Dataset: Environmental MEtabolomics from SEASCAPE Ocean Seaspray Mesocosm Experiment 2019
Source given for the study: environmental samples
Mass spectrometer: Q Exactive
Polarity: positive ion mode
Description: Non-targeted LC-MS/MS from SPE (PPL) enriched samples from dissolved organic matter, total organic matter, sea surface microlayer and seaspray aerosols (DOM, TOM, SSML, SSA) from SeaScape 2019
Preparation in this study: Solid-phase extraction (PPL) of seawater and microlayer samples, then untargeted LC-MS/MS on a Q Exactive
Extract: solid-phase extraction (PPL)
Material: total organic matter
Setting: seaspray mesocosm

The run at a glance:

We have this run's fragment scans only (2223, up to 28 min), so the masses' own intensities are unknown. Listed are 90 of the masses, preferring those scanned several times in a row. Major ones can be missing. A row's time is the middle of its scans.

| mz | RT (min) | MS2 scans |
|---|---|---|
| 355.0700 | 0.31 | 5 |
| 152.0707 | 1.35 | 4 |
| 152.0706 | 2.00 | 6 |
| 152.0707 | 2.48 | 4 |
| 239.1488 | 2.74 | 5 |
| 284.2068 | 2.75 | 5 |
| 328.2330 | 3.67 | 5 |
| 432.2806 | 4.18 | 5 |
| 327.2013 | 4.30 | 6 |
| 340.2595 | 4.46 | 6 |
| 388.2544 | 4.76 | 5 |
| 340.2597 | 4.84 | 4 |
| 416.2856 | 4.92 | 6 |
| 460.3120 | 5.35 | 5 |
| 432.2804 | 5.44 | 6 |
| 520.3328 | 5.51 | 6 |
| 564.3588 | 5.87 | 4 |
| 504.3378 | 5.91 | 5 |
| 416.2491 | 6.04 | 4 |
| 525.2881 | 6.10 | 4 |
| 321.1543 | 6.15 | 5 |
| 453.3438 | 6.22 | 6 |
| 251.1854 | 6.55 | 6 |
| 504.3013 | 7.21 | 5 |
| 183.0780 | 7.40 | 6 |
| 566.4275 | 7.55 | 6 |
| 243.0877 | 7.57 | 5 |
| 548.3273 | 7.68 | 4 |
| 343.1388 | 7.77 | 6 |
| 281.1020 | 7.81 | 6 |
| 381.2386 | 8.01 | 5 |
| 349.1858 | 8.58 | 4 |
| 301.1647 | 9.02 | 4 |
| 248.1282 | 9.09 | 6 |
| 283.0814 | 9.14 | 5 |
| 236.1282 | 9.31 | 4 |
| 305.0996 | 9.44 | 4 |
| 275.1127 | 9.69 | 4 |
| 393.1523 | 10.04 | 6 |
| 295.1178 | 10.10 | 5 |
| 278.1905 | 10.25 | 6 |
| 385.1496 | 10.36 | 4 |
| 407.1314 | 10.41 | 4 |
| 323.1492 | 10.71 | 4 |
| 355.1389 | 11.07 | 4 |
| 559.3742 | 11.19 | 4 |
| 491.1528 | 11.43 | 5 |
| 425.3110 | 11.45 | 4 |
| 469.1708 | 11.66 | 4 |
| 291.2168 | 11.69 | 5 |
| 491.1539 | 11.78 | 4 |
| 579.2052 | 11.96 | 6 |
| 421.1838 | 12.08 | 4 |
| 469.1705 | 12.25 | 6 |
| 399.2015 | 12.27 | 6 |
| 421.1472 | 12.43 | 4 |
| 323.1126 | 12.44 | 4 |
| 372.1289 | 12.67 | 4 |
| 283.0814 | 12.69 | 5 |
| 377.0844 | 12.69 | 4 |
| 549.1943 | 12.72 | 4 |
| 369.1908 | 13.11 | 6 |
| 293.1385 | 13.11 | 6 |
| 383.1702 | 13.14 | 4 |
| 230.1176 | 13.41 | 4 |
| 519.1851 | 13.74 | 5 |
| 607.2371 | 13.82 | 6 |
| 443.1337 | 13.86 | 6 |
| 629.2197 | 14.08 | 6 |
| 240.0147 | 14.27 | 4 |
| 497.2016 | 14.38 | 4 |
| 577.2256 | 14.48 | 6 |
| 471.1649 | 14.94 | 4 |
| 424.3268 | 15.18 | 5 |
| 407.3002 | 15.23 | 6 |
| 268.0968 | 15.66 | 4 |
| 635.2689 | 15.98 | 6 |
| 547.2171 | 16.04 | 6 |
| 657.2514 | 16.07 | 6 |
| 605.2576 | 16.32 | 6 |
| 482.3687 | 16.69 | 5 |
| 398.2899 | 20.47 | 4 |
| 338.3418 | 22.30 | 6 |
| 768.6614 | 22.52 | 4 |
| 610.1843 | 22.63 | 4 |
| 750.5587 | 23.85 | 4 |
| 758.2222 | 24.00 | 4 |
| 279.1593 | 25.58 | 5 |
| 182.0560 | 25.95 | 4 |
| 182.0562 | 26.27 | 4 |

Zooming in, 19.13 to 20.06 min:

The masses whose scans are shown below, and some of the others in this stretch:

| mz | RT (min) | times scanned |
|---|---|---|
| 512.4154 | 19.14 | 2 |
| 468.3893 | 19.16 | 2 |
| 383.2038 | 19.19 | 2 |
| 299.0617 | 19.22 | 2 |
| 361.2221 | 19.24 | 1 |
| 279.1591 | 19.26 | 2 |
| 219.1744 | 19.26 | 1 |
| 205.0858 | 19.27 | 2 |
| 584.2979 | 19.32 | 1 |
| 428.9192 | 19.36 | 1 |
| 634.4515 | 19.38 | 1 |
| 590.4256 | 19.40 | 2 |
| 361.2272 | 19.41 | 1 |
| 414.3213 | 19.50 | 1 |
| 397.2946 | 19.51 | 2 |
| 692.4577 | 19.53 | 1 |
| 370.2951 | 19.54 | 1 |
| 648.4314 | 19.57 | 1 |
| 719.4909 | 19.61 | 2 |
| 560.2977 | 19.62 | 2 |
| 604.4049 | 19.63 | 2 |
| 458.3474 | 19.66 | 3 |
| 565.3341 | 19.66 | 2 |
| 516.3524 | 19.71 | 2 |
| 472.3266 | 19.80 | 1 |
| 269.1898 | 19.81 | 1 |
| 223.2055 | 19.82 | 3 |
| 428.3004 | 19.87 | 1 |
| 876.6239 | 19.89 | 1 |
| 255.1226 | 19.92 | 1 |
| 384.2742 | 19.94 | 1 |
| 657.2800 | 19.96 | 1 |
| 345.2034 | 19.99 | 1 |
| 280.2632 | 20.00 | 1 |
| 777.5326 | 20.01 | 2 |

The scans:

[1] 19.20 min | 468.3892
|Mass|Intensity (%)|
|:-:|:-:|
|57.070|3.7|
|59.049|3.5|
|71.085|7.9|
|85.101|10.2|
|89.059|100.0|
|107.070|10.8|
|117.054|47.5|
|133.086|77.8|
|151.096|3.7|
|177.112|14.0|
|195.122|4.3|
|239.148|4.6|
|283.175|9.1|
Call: C24H54NO7+; most likely C24H50O7 as [M+NH4]+. No structure assigned. Estimated probability 0.81. Likely class: Organooxygen compounds.
Structure candidates for C24H50O7 [M+NH4]+, most likely first: Hexaethylene glycol monododecyl ether, CCCCCCCCCCCCOCCOCCOCCOCCOCCOCCO: 38%; CCCCCCCCCCC(C)OCCOCCOCCOCCOCCOCCO (in silico): 5%; other: 57%
Annotated peaks: m/z 283.175 C12H27O7+; m/z 239.148 C10H23O6+; m/z 195.122 C8H19O5+; m/z 117.054 C5H9O3+; m/z 107.070 C4H11O3+; m/z 85.101 C6H13+; m/z 71.085 C5H11+

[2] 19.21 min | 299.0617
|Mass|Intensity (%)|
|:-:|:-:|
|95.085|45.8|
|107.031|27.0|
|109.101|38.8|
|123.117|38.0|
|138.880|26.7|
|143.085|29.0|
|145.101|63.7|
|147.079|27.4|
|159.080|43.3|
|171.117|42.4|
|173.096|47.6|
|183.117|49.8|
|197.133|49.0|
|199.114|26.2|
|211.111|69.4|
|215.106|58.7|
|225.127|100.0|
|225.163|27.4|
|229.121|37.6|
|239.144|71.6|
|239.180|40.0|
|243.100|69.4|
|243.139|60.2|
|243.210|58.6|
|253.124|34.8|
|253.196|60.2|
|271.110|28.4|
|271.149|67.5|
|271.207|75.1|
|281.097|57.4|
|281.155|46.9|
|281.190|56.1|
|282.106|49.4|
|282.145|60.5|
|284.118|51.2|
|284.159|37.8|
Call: By mass alone: 95.085 C7H11+.

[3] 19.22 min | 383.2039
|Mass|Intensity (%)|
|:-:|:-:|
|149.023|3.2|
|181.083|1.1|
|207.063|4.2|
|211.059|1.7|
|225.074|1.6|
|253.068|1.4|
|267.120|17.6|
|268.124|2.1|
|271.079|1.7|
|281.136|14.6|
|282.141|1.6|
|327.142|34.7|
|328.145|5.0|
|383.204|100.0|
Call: Likely Tributyl citrate, CCCCOC(=O)CC(O)(CC(=O)OCCCC)C(=O)OCCCC (C18H32O7, [M+Na]+). Estimated probability 0.86. Likely class: Carboxylic acids and derivatives.
Structure candidates for C18H32O7 [M+Na]+, most likely first: Tributyl citrate, CCCCOC(=O)CC(O)(CC(=O)OCCCC)C(=O)OCCCC: 86%; tris(2-methylpropyl) 2-hydroxypropane-1,2,3-tricarboxylate, CC(C)COC(=O)CC(O)(CC(=O)OCC(C)C)C(=O)OCC(C)C: 6%; other: 8%
Annotated peaks: m/z 383.204 C18H32NaO7+ precursor; m/z 327.142 C14H24NaO7+; m/z 281.136 C13H22NaO5+; m/z 271.079 C10H16NaO7+; m/z 267.120 C12H20NaO5+; m/z 225.074 C9H14NaO5+; m/z 211.059 C8H12NaO5+; m/z 207.063 C9H12NaO4+; m/z 149.023 C8H5O3+

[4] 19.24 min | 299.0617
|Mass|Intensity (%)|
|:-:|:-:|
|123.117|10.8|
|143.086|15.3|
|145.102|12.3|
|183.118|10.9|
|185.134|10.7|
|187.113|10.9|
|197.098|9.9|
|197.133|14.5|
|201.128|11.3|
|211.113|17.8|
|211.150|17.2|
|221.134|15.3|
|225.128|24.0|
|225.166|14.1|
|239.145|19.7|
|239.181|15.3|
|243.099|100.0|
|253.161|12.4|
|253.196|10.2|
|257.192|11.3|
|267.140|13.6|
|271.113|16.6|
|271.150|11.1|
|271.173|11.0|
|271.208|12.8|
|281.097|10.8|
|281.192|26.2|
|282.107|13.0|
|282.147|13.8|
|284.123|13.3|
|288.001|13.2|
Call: Ion formula probably C9H15O11+. May be an in-source fragment.

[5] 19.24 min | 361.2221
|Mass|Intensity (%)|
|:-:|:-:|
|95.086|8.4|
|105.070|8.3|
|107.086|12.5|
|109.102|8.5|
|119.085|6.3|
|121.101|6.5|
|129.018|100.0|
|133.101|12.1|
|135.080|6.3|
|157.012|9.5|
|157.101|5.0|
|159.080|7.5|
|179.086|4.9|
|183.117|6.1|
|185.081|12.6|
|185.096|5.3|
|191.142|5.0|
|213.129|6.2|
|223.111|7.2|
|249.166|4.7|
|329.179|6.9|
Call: Elutes with scan 3, and the two masses fit one molecule, C18H32O7, as [M+Na]+ there and [M+H]+ here. Tributyl citrate, CCCCOC(=O)CC(O)(CC(=O)OCCCC)C(=O)OCCCC or a close isomer (C18H32O7, [M+H]+). Estimated probability 0.92. Likely class: Carboxylic acids and derivatives.
Structure candidates for C18H32O7 [M+H]+, most likely first: Tributyl citrate, CCCCOC(=O)CC(O)(CC(=O)OCCCC)C(=O)OCCCC: 27%; tris(2-methylpropyl) 2-hydroxypropane-1,2,3-tricarboxylate, CC(C)COC(=O)CC(O)(CC(=O)OCC(C)C)C(=O)OCC(C)C: 4%; other: 69%
Annotated peaks: m/z 191.142 C13H19O+; m/z 185.096 C13H13O+; m/z 185.081 C9H13O4+; m/z 183.117 C14H15+; m/z 179.086 C14H11+; m/z 159.080 C11H11O+; m/z 157.101 C12H13+; m/z 157.012 C6H5O5+; m/z 135.080 C9H11O+; m/z 133.101 C10H13+; m/z 129.018 C5H5O4+; m/z 121.101 C9H13+; m/z 119.085 C9H11+; m/z 109.102 C8H13+; m/z 107.086 C8H11+; m/z 105.070 C8H9+; m/z 95.086 C7H11+

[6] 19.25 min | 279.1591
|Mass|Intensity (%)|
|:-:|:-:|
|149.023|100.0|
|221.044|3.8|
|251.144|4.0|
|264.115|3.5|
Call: C16H23O4+; most likely C16H22O4 as [M+H]+. No structure assigned. Estimated probability 0.97. Likely class: Benzene and substituted derivatives.
Annotated peaks: m/z 149.023 C8H5O3+

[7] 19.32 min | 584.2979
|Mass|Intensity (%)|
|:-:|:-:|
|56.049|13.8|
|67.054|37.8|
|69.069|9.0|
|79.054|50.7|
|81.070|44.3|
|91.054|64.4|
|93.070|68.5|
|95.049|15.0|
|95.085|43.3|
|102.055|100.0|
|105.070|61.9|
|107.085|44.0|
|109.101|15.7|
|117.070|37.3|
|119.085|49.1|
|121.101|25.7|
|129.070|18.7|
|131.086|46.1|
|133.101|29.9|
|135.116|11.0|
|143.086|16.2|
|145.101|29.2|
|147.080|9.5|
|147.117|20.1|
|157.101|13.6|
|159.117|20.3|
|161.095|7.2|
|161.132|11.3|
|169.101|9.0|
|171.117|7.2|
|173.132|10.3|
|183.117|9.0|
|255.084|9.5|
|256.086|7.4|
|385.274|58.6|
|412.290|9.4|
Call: Ion formula probably C29H47NO9P+. Estimated probability 0.82.
Annotated peaks: m/z 385.274 C25H37O3+; m/z 183.117 C14H15+; m/z 173.132 C13H17+; m/z 171.117 C13H15+; m/z 169.101 C13H13+; m/z 161.132 C12H17+; m/z 161.095 C11H13O+; m/z 159.117 C12H15+; m/z 157.101 C12H13+; m/z 147.117 C11H15+; m/z 147.080 C10H11O+; m/z 145.101 C11H13+; m/z 143.086 C11H11+; m/z 135.116 C10H15+; m/z 133.101 C10H13+; m/z 131.086 C10H11+; m/z 129.070 C10H9+; m/z 121.101 C9H13+; m/z 119.085 C9H11+; m/z 117.070 C9H9+; m/z 109.101 C8H13+; m/z 107.085 C8H11+; m/z 105.070 C8H9+; m/z 102.055 C4H8NO2+; m/z 95.085 C7H11+; m/z 95.049 C6H7O+; m/z 93.070 C7H9+; m/z 91.054 C7H7+; m/z 81.070 C6H9+; m/z 79.054 C6H7+; m/z 69.069 C5H9+; m/z 67.054 C5H7+; m/z 56.049 C3H6N+

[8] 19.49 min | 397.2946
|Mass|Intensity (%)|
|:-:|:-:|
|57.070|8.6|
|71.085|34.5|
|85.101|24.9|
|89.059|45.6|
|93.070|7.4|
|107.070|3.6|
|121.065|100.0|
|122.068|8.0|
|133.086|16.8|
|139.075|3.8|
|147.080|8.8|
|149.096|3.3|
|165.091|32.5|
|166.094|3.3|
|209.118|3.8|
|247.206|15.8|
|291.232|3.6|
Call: C23H41O5+; most likely C23H40O5 as [M+H]+. No structure assigned. Estimated probability 0.98.
Structure candidates for C23H40O5 [M+H]+, most likely first: CCCCCCC(C)(C)c1ccc(OCCOCCOCCOCCO)cc1: 17%; nonoxynol 4, CCCCCCCCCc1ccc(OCCOCCOCCOCCO)cc1: 15%; other: 68%
Annotated peaks: m/z 247.206 C17H27O+; m/z 165.091 C10H13O2+; m/z 147.080 C10H11O+; m/z 121.065 C8H9O+; m/z 93.070 C7H9+; m/z 85.101 C6H13+; m/z 71.085 C5H11+; m/z 57.070 C4H9+

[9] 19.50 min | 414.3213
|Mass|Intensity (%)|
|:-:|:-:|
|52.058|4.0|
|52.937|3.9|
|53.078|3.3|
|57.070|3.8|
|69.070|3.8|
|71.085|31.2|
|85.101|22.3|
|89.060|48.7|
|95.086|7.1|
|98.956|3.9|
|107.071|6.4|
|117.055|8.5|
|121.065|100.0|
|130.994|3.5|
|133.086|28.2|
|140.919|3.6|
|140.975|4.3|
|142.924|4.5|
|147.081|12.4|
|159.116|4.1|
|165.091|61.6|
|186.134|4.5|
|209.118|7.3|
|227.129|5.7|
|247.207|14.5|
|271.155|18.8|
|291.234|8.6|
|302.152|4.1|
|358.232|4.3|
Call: Appears at about the same time as scan 8, and the two masses fit one molecule, C23H40O5, as [M+H]+ there and [M+NH4]+ here. [M+NH4]+ of C23H40O5; a weak lead is nonoxynol 4, CCCCCCCCCc1ccc(OCCOCCOCCOCCO)cc1 or something close to it. Estimated probability 0.51.
Annotated peaks: m/z 271.155 C14H23O5+; m/z 165.091 C10H13O2+; m/z 159.116 C12H15+; m/z 147.081 C10H11O+; m/z 121.065 C8H9O+; m/z 117.055 C5H9O3+; m/z 107.071 C4H11O3+; m/z 95.086 C7H11+; m/z 85.101 C6H13+; m/z 71.085 C5H11+

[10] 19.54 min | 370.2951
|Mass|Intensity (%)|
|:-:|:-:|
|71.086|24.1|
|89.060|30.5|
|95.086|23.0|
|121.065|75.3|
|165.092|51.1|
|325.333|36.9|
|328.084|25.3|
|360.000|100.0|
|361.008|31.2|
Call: C21H40NO4+; most likely C21H36O4 as [M+NH4]+. No structure assigned. Estimated probability 0.71.
Structure candidates for C21H36O4 [M+NH4]+, most likely first: 2-[2-[2-(4-nonylphenoxy)ethoxy]ethoxy]ethanol, CCCCCCCCCc1ccc(OCCOCCOCCO)cc1: 18%; other: 82%
Annotated peaks: m/z 165.092 C10H13O2+; m/z 121.065 C8H9O+; m/z 95.086 C7H11+; m/z 71.086 C5H11+

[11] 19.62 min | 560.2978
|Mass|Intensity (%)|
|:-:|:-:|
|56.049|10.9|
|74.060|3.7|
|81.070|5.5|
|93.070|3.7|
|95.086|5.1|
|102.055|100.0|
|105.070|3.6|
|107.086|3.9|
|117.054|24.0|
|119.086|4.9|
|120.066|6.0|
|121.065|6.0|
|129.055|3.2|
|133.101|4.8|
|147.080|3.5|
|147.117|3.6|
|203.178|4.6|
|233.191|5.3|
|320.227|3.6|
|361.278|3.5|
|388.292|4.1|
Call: By mass alone: 121.065 C8H9O+, 120.066 C4H10NO3+, 117.054 C5H9O3+, 102.055 C4H8NO2+, 95.086 C7H11+, 81.070 C6H9+, 56.049 C3H6N+.

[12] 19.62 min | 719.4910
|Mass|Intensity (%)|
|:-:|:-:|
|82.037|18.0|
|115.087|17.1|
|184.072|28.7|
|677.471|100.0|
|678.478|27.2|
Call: Ion formula probably C36H72NaO12+. This ion alone may not settle the call.

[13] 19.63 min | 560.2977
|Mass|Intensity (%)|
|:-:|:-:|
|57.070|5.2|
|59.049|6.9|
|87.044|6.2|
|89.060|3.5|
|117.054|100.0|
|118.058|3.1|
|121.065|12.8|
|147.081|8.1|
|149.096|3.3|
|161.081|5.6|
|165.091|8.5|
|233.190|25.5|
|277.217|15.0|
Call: By mass alone: 165.091 C10H13O2+, 161.081 C7H13O4+, 121.065 C8H9O+, 117.054 C5H9O3+, 87.044 C4H7O2+, 59.049 C3H7O+, 57.070 C4H9+.

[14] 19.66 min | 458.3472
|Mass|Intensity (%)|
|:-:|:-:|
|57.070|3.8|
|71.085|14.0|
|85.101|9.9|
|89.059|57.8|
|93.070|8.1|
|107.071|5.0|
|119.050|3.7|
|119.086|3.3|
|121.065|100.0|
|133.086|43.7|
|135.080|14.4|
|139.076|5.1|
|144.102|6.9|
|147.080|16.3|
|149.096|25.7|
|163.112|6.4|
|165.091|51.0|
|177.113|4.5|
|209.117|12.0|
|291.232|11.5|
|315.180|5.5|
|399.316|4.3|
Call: [M+NH4]+ of C25H44O6; a weak lead is CCCCCCCCCc1ccc(OCCOCCOCCOCCOCCO)cc1 or something close to it. Estimated probability 0.51. Likely class: Benzene and substituted derivatives.
Structure candidates for C25H44O6 [M+NH4]+, most likely first: CCCCCCCCCc1ccc(OCCOCCOCCOCCOCCO)cc1: 17%; CCCCCCC(C)(C)c1ccc(OCCOCCOCCOCCOCCO)cc1: 13%; other: 70%
Annotated peaks: m/z 315.180 C16H27O6+; m/z 209.117 C12H17O3+; m/z 165.091 C10H13O2+; m/z 163.112 C11H15O+; m/z 149.096 C10H13O+; m/z 147.080 C10H11O+; m/z 139.076 C8H11O2+; m/z 135.080 C9H11O+; m/z 121.065 C8H9O+; m/z 107.071 C4H11O3+; m/z 93.070 C7H9+; m/z 85.101 C6H13+; m/z 71.085 C5H11+

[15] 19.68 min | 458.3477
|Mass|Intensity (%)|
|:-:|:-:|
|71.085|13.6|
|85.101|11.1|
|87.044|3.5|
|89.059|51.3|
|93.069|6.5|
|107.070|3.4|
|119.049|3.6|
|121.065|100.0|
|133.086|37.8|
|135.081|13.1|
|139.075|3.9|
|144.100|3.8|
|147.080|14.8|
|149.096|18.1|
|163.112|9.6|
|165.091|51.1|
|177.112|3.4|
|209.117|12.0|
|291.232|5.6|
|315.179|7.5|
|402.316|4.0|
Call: C25H48NO6+; most likely C25H44O6 as [M+NH4]+. No structure assigned. Estimated probability 0.96. Likely class: Benzene and substituted derivatives.
Structure candidates for C25H44O6 [M+NH4]+, most likely first: CCCCCCC(C)(C)c1ccc(OCCOCCOCCOCCOCCO)cc1: 28%; CCCCCCCCCc1ccc(OCCOCCOCCOCCOCCO)cc1: 14%; other: 58%
Annotated peaks: m/z 209.117 C12H17O3+; m/z 165.091 C10H13O2+; m/z 163.112 C11H15O+; m/z 149.096 C10H13O+; m/z 147.080 C10H11O+; m/z 135.081 C9H11O+; m/z 121.065 C8H9O+; m/z 93.069 C7H9+; m/z 85.101 C6H13+; m/z 71.085 C5H11+

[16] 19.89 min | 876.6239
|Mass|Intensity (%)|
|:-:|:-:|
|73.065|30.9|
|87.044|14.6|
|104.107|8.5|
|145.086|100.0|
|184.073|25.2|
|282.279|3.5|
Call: By mass alone: 145.086 C7H13O3+, 104.107 C5H14NO+, 87.044 C4H7O2+, 73.065 C4H9O+.

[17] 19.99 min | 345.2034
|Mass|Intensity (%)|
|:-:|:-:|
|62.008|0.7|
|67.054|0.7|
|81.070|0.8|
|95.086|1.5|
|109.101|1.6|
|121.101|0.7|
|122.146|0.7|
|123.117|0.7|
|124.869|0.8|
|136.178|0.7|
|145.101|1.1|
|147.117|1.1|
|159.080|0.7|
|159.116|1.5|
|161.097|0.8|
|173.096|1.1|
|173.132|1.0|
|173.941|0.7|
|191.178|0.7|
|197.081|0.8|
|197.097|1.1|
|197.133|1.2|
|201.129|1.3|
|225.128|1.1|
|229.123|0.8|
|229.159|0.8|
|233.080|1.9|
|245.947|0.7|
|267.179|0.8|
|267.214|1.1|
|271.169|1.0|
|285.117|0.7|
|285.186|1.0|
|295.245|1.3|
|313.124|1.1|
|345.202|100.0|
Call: Ion formula probably C19H30NaO4+.

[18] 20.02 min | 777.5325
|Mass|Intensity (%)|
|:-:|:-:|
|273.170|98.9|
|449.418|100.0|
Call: Ion formula probably C39H78NaO13+. This ion alone may not settle the call.

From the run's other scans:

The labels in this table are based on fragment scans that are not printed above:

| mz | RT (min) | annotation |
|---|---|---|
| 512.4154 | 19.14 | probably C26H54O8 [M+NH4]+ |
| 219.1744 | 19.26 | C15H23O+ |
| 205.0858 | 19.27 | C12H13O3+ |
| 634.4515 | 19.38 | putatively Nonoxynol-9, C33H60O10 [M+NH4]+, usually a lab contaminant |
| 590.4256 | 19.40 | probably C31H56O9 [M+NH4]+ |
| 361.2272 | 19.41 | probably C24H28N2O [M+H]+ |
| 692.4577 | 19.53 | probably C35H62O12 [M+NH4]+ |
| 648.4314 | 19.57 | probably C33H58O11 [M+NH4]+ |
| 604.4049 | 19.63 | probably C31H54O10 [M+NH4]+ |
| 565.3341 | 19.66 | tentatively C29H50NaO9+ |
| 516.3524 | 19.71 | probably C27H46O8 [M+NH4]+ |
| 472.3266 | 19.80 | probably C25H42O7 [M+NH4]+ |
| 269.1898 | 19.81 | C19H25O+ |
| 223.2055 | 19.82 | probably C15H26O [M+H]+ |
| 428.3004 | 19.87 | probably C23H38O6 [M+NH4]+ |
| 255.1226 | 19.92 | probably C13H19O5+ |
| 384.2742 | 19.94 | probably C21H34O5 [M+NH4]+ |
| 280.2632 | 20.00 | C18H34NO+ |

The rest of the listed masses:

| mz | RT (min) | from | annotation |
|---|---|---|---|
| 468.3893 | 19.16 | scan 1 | probably C24H50O7 [M+NH4]+ |
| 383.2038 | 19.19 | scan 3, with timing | probably [M+Na]+ of the molecule that gives 361.2221 (Tributyl citrate or an isomer), usually a lab contaminant |
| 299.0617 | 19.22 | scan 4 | tentatively C9H15O11+ |
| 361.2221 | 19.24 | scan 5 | Tributyl citrate or an isomer, C18H32O7 [M+H]+, usually a lab contaminant |
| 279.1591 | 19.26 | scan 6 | probably C16H22O4 [M+H]+ |
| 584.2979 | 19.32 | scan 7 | tentatively C29H47NO9P+ |
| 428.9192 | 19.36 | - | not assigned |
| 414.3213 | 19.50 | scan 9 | tentatively nonoxynol 4 or an isomer, C23H40O5 [M+NH4]+, usually a lab contaminant |
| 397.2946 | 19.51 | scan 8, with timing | probably [M+H]+ of the molecule that gives 414.3213 (tentatively nonoxynol 4 or an isomer), usually a lab contaminant |
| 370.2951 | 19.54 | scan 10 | probably C21H36O4 [M+NH4]+ |
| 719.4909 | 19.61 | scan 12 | tentatively C36H72NaO12+ |
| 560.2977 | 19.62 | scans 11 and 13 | not assigned |
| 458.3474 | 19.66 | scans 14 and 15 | tentatively CCCCCCCCCc1ccc(OCCOCCOCCOCCOCCO)cc1 or an isomer, C25H44O6 [M+NH4]+, usually a lab contaminant |
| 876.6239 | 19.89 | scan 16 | not assigned |
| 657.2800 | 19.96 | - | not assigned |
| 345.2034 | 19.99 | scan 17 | tentatively C19H30NaO4+ |
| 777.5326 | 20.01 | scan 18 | tentatively C39H78NaO13+ |

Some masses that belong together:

- At 19.24 min, 2 masses probably come from one molecule, Tributyl citrate or an isomer (C18H32O7), usually a lab contaminant: 361.2221 [M+H]+ and 383.2038 [M+Na]+.
- At 19.50 min, 2 masses probably come from one molecule, tentatively nonoxynol 4 or an isomer (C23H40O5), usually a lab contaminant: 414.3213 [M+NH4]+ and 397.2946 [M+H]+.